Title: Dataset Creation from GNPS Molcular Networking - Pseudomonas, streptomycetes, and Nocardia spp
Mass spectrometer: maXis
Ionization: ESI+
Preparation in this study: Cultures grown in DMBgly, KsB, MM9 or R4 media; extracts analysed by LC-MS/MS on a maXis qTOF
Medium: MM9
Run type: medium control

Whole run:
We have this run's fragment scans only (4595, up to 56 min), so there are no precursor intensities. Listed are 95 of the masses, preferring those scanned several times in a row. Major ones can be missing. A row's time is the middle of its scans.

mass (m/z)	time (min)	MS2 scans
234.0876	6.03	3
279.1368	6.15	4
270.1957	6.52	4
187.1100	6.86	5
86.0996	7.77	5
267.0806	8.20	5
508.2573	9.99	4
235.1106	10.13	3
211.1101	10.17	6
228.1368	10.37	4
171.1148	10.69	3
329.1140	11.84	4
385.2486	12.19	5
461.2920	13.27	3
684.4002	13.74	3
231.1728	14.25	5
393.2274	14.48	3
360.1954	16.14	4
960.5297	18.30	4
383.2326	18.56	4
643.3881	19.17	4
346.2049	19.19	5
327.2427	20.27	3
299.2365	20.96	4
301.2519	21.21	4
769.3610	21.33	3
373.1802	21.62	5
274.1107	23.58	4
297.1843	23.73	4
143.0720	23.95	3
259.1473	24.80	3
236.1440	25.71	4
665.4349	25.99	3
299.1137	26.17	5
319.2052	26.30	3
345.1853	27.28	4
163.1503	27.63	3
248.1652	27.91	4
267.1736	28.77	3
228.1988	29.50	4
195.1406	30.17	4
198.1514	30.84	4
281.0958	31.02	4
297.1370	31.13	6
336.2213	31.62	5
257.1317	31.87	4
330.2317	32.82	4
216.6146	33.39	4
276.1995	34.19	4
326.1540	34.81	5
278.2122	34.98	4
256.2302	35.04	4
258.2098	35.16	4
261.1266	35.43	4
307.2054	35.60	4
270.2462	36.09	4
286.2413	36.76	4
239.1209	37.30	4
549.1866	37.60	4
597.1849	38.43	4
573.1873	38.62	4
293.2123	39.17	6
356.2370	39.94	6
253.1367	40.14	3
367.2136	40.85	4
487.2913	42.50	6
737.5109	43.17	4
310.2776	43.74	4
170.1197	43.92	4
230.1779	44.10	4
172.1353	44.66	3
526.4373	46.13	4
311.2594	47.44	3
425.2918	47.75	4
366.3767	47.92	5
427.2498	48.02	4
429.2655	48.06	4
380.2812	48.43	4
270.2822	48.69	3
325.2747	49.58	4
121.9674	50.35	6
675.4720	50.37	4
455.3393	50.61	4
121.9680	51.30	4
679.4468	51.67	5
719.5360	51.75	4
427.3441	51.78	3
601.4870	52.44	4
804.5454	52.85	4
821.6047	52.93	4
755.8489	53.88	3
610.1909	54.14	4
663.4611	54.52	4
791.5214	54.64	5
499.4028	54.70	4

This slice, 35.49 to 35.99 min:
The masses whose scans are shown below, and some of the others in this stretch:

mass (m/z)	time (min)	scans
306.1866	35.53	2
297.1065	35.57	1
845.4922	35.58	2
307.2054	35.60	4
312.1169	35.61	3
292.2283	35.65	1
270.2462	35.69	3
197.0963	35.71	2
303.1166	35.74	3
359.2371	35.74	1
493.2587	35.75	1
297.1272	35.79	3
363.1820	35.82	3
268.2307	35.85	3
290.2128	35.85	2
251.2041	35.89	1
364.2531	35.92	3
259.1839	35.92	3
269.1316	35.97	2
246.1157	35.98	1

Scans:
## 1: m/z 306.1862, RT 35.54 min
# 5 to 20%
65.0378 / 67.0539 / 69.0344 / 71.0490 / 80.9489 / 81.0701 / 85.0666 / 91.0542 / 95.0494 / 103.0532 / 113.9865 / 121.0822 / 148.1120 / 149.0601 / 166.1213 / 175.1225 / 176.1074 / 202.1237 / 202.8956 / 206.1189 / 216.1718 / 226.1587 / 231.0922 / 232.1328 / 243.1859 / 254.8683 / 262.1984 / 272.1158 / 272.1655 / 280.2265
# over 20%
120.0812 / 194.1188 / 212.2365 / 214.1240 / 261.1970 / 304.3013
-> Best ion formula, uncertain: C16H29KNO2+. This ion alone may not settle the call. Much of the strong signal is not assigned to this ion.

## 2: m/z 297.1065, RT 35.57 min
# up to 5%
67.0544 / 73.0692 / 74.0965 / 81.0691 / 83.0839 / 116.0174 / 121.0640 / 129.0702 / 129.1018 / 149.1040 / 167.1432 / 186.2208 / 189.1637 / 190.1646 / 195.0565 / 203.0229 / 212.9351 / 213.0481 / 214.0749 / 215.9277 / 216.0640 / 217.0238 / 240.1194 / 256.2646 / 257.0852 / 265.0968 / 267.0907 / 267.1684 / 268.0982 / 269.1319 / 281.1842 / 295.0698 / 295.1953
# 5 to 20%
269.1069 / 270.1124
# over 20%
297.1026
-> By mass alone: 129.0702 C10H9+, 74.0965 C4H12N+, 67.0544 C5H7+. No confident formula. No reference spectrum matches.

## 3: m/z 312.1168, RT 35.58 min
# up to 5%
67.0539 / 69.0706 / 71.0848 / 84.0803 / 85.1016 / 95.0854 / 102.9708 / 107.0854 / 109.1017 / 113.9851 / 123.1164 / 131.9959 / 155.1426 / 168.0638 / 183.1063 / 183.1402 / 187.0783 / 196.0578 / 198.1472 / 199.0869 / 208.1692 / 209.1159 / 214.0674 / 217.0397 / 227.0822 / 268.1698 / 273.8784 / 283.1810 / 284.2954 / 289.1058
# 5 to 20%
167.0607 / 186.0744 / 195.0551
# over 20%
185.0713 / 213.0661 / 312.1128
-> Ion C20H14N3O+, likely [M+H]+ of C20H13N3O; structure open.
Peak formulas, by exact mass: 167.0607 C11H7N2+; 185.0713 C11H9N2O+; 195.0551 C12H7N2O+; 312.1128 precursor
Ranked candidates for C20H13N3O [M+H]+: (1H-Indol-3-yl)(9H-pyrido[3,4-b]indol-1-yl)methanone, O=C(c1c[nH]c2ccccc12)c1nccc2c1[nH]c1ccccc12 (0.16); Marinoquinoline F, O=C(c1c[nH]c2ccccc12)c1nc2ccccc2c2cc[nH]c12 (0.10); something else (0.74)

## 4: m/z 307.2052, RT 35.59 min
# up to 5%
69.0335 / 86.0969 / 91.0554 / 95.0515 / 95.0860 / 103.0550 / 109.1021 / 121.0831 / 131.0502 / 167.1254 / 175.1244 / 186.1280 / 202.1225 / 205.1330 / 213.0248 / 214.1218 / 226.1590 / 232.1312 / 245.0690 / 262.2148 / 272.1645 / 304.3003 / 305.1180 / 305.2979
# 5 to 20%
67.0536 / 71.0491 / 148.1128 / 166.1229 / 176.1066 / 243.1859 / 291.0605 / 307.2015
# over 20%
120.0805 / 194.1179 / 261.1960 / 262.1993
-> Level 4: C17H26N2O3 | [M+H]+.
Peak formulas, by exact mass: 67.0536 C5H7+; 71.0491 C4H7O+; 120.0805 C8H10N+; 148.1128 C10H14N+; 166.1229 C10H16NO+; 176.1066 C11H14NO+; 194.1179 C11H16NO2+; 202.1225 C13H16NO+; 205.1330 C12H17N2O+; 226.1590 C16H20N+; 243.1859 C16H23N2+ (loss of CH2O2 + H2O); 261.1960 C16H25N2O+ (loss of CH2O2); 307.2015 precursor

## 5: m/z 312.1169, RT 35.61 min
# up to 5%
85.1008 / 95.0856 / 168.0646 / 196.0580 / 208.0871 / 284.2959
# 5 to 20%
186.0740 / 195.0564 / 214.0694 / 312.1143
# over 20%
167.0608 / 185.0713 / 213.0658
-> Ion C20H14N3O+, likely [M+H]+ of C20H13N3O; structure open.
Peak formulas, by exact mass: 167.0608 C11H7N2+; 185.0713 C11H9N2O+; 195.0564 C12H7N2O+; 312.1143 precursor
Ranked candidates for C20H13N3O [M+H]+: (1H-Indol-3-yl)(9H-pyrido[3,4-b]indol-1-yl)methanone, O=C(c1c[nH]c2ccccc12)c1nccc2c1[nH]c1ccccc12 (0.16); Marinoquinoline F, O=C(c1c[nH]c2ccccc12)c1nc2ccccc2c2cc[nH]c12 (0.10); something else (0.74)

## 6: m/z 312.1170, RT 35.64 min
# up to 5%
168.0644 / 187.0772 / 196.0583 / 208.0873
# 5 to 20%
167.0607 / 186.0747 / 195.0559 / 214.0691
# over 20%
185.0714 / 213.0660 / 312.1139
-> Ion C20H14N3O+, likely [M+H]+ of C20H13N3O; structure open.
Peak formulas, by exact mass: 167.0607 C11H7N2+; 185.0714 C11H9N2O+; 195.0559 C12H7N2O+; 312.1139 precursor
Ranked candidates for C20H13N3O [M+H]+: (1H-Indol-3-yl)(9H-pyrido[3,4-b]indol-1-yl)methanone, O=C(c1c[nH]c2ccccc12)c1nccc2c1[nH]c1ccccc12 (0.16); Marinoquinoline F, O=C(c1c[nH]c2ccccc12)c1nc2ccccc2c2cc[nH]c12 (0.10); something else (0.74)

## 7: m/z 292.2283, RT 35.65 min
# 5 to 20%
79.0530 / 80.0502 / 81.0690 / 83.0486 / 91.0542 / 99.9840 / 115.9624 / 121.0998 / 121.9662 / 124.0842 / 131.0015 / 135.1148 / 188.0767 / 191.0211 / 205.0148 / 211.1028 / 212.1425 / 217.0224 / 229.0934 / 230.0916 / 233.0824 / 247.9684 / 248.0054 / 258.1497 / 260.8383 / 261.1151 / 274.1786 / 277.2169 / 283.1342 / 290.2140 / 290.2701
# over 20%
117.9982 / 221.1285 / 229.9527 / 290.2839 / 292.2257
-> Ion formula C16H31NNaO2+; adduct and structure open. This ion alone may not settle the call. Much of the strong signal is not assigned to this ion.

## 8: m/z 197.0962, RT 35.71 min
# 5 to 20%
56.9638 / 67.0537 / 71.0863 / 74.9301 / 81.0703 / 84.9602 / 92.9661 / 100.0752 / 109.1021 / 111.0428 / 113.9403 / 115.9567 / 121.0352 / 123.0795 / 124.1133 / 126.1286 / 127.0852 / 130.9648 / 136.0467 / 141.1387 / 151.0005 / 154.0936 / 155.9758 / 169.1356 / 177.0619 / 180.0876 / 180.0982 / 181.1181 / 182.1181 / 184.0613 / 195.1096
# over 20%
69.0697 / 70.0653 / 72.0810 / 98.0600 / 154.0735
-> By mass alone: 72.0810 C4H10N+. No confident formula. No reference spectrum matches.

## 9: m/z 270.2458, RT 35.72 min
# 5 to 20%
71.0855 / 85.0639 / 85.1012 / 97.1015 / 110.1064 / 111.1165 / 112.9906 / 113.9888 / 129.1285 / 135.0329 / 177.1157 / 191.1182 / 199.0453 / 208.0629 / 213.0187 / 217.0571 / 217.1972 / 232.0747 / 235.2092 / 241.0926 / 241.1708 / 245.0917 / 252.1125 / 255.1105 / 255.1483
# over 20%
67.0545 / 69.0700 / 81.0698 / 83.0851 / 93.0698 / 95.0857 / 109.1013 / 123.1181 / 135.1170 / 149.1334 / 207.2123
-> Ion formula C16H32NO2+; adduct and structure open.
Peak formulas, by exact mass: 67.0545 C5H7+; 69.0700 C5H9+; 71.0855 C5H11+; 81.0698 C6H9+; 83.0851 C6H11+; 85.0639 C5H9O+; 85.1012 C6H13+; 93.0698 C7H9+; 95.0857 C7H11+; 97.1015 C7H13+; 109.1013 C8H13+; 111.1165 C8H15+; 135.1170 C10H15+

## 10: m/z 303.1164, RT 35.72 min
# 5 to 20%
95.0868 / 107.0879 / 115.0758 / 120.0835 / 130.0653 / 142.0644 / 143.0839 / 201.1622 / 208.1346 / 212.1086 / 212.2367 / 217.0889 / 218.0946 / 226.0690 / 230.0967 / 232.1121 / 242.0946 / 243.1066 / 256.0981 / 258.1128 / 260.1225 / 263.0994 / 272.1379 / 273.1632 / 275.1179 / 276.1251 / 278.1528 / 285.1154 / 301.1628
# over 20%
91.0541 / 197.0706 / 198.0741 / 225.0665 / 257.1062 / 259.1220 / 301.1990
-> Neutral losses: CO to 275.1179, C6H6 to 225.0665. By mass alone: 130.0653 C9H8N+, 115.0758 C6H11O2+, 91.0541 C7H7+. No confident formula. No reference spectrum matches.

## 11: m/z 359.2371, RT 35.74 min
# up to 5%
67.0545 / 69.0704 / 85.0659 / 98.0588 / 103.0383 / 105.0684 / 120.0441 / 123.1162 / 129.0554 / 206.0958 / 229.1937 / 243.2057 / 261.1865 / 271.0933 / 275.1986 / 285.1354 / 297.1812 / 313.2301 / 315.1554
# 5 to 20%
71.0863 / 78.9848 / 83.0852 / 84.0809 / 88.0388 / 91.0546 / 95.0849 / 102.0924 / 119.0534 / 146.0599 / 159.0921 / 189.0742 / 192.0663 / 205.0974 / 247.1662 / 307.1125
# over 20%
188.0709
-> Tentatively C10:0 N-Acyl Tryptophan, CCCCCCCCCC(=O)NC(Cc1c[nH]c2ccccc12)C(=O)O or a related isomer (C21H30N2O3, [M+H]+).
Peak formulas, by exact mass: 71.0863 C5H11+; 83.0852 C6H11+; 84.0809 C5H10N+; 88.0388 C3H6NO2+; 91.0546 C7H7+; 95.0849 C7H11+; 102.0924 C5H12NO+; 146.0599 C9H8NO+; 159.0921 C10H11N2+; 188.0709 C11H10NO2+; 192.0663 C10H10NO3+; 205.0974 C11H13N2O2+
Ranked candidates for C21H30N2O3 [M+H]+: C10:0 N-Acyl Tryptophan, CCCCCCCCCC(=O)NC(Cc1c[nH]c2ccccc12)C(=O)O (0.43); something else (0.57)

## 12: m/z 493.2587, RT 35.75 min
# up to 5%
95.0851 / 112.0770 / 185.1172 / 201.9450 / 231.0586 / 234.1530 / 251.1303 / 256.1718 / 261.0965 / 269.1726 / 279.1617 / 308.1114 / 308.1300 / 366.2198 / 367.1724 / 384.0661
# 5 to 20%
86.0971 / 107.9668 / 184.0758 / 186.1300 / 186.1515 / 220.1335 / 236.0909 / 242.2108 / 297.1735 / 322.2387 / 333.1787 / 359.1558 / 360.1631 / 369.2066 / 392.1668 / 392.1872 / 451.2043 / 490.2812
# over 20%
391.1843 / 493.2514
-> By mass alone: 95.0851 C7H11+, 86.0971 C5H12N+. No confident formula. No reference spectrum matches.

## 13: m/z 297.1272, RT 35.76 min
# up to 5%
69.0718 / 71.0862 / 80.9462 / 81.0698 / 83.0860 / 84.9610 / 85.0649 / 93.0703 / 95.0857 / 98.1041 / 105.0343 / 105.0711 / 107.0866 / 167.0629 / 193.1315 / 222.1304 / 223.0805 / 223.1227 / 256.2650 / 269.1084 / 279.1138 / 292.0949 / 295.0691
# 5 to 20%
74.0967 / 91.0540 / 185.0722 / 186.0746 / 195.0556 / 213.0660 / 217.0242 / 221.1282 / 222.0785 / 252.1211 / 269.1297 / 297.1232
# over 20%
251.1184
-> Neutral losses: CH2O2 to 251.1184. Candidate ion formulas, none certain: C17H17N2O3+, score 0.73. If right, neutral C17H16N2O3, [M+H]+. Under C17H17N2O3+: assigned ions: 269.1297 C16H17N2O2+, 251.1184 C16H15N2O+, 213.0660 C12H9N2O2+, 195.0556 C12H7N2O+, 105.0343 C7H5O+, 91.0540 C7H7+. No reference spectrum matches.

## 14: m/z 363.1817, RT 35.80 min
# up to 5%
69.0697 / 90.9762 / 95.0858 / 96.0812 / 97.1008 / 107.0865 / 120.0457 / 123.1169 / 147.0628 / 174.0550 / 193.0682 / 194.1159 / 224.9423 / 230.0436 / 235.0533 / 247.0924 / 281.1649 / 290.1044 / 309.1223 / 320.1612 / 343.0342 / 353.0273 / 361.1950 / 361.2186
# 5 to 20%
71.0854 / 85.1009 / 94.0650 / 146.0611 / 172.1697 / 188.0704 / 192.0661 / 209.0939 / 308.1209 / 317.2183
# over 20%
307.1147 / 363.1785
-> By mass alone: 172.1697 C10H22NO+, 123.1169 C9H15+, 97.1008 C7H13+, 96.0812 C6H10N+, 95.0858 C7H11+, 94.0650 C6H8N+, 85.1009 C6H13+, 71.0854 C5H11+, 69.0697 C5H9+. No confident formula. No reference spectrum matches.

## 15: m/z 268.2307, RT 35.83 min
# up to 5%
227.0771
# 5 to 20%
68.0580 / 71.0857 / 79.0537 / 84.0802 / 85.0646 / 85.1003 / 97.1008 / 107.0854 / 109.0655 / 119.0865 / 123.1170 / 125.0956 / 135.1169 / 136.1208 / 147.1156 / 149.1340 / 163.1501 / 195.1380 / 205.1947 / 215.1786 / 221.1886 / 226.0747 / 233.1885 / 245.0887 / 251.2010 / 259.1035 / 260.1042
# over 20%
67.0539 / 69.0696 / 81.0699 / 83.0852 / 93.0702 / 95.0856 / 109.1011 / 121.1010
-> Ion formula C16H30NO2+; adduct and structure open.
Peak formulas, by exact mass: 67.0539 C5H7+; 69.0696 C5H9+; 71.0857 C5H11+; 79.0537 C6H7+; 81.0699 C6H9+; 83.0852 C6H11+; 84.0802 C5H10N+; 85.0646 C5H9O+; 85.1003 C6H13+; 93.0702 C7H9+; 95.0856 C7H11+; 97.1008 C7H13+; 107.0854 C8H11+; 109.0655 C7H9O+; 109.1011 C8H13+; 119.0865 C9H11+; 121.1010 C9H13+; 123.1170 C9H15+; 125.0956 C8H13O+; 135.1169 C10H15+; 195.1380 C12H19O2+ (loss of C4H11N); 205.1947 C15H25+ (loss of CH5NO2); 251.2010 C16H27O2+ (loss of NH3)

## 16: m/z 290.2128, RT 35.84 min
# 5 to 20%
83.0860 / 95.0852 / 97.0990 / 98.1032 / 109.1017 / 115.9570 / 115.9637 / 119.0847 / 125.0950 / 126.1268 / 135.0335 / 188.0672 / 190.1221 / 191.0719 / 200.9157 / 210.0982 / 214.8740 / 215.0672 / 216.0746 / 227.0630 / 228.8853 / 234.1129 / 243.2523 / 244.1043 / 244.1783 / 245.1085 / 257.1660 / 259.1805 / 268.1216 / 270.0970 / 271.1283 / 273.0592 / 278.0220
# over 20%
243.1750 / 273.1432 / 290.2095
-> Best ion formula, uncertain: C16H29NNaO2+. This ion alone may not settle the call.

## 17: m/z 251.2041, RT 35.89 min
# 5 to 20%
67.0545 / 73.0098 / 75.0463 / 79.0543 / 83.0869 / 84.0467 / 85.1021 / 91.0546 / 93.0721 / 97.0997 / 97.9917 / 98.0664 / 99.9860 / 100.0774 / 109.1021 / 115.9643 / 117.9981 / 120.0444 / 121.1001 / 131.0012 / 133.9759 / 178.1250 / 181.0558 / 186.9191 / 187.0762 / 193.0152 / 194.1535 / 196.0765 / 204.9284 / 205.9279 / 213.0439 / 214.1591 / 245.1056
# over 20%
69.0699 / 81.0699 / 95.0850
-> No confident formula. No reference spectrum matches.

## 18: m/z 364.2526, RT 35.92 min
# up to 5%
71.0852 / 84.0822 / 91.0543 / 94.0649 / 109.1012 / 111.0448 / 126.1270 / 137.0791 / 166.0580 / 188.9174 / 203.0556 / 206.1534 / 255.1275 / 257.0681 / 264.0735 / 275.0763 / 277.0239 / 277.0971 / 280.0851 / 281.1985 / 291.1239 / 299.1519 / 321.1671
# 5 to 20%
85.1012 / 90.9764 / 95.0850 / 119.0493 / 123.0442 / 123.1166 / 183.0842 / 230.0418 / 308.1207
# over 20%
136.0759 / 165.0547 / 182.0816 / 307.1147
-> Likely N-Dodecanoyl-Tyrosine, CCCCCCCCCCCC(=O)NC(Cc1ccc(O)cc1)C(=O)O or a close isomer (C21H33NO4, [M+H]+). Likely class: Carboxylic acids and derivatives.
Peak formulas, by exact mass: 85.1012 C6H13+; 95.0850 C7H11+; 109.1012 C8H13+; 119.0493 C8H7O+; 123.0442 C7H7O2+; 123.1166 C9H15+; 136.0759 C8H10NO+; 165.0547 C9H9O3+; 182.0816 C9H12NO3+

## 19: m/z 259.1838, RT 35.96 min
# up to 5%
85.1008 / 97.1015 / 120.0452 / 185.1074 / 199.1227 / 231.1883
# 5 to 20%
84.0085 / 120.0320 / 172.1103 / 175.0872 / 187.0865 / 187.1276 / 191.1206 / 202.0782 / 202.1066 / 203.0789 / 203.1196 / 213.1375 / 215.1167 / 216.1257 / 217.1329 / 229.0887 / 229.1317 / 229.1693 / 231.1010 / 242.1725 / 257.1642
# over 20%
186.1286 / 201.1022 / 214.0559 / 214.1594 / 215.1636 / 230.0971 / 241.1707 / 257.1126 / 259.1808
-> Neutral losses: H2O to 241.1707, CH3NO to 214.1594, C4H8 to 203.1196. No confident formula. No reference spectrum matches.

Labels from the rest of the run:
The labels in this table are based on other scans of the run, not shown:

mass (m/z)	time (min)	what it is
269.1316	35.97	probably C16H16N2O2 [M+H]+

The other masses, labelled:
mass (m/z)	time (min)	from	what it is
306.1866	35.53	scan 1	tentatively C16H29KNO2+ (the spectrum may be mixed)
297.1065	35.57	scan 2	not assigned
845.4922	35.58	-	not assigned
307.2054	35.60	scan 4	probably C17H26N2O3 [M+H]+
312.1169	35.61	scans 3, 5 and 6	probably C20H13N3O [M+H]+
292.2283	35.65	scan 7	probably C16H31NNaO2+ (the spectrum may be mixed)
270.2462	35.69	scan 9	C16H32NO2+
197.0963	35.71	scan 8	not assigned
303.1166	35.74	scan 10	not assigned
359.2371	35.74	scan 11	tentatively C10:0 N-Acyl Tryptophan or an isomer, C21H30N2O3 [M+H]+
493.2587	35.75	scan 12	not assigned
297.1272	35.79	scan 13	not assigned
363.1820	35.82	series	probably an ethoxylated polymer, in a series 44.026 Da apart in neutral mass
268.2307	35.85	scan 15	C16H30NO2+
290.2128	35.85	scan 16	tentatively C16H29NNaO2+
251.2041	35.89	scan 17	not assigned
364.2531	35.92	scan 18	likely N-Dodecanoyl-Tyrosine or an isomer, C21H33NO4 [M+H]+
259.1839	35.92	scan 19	not assigned
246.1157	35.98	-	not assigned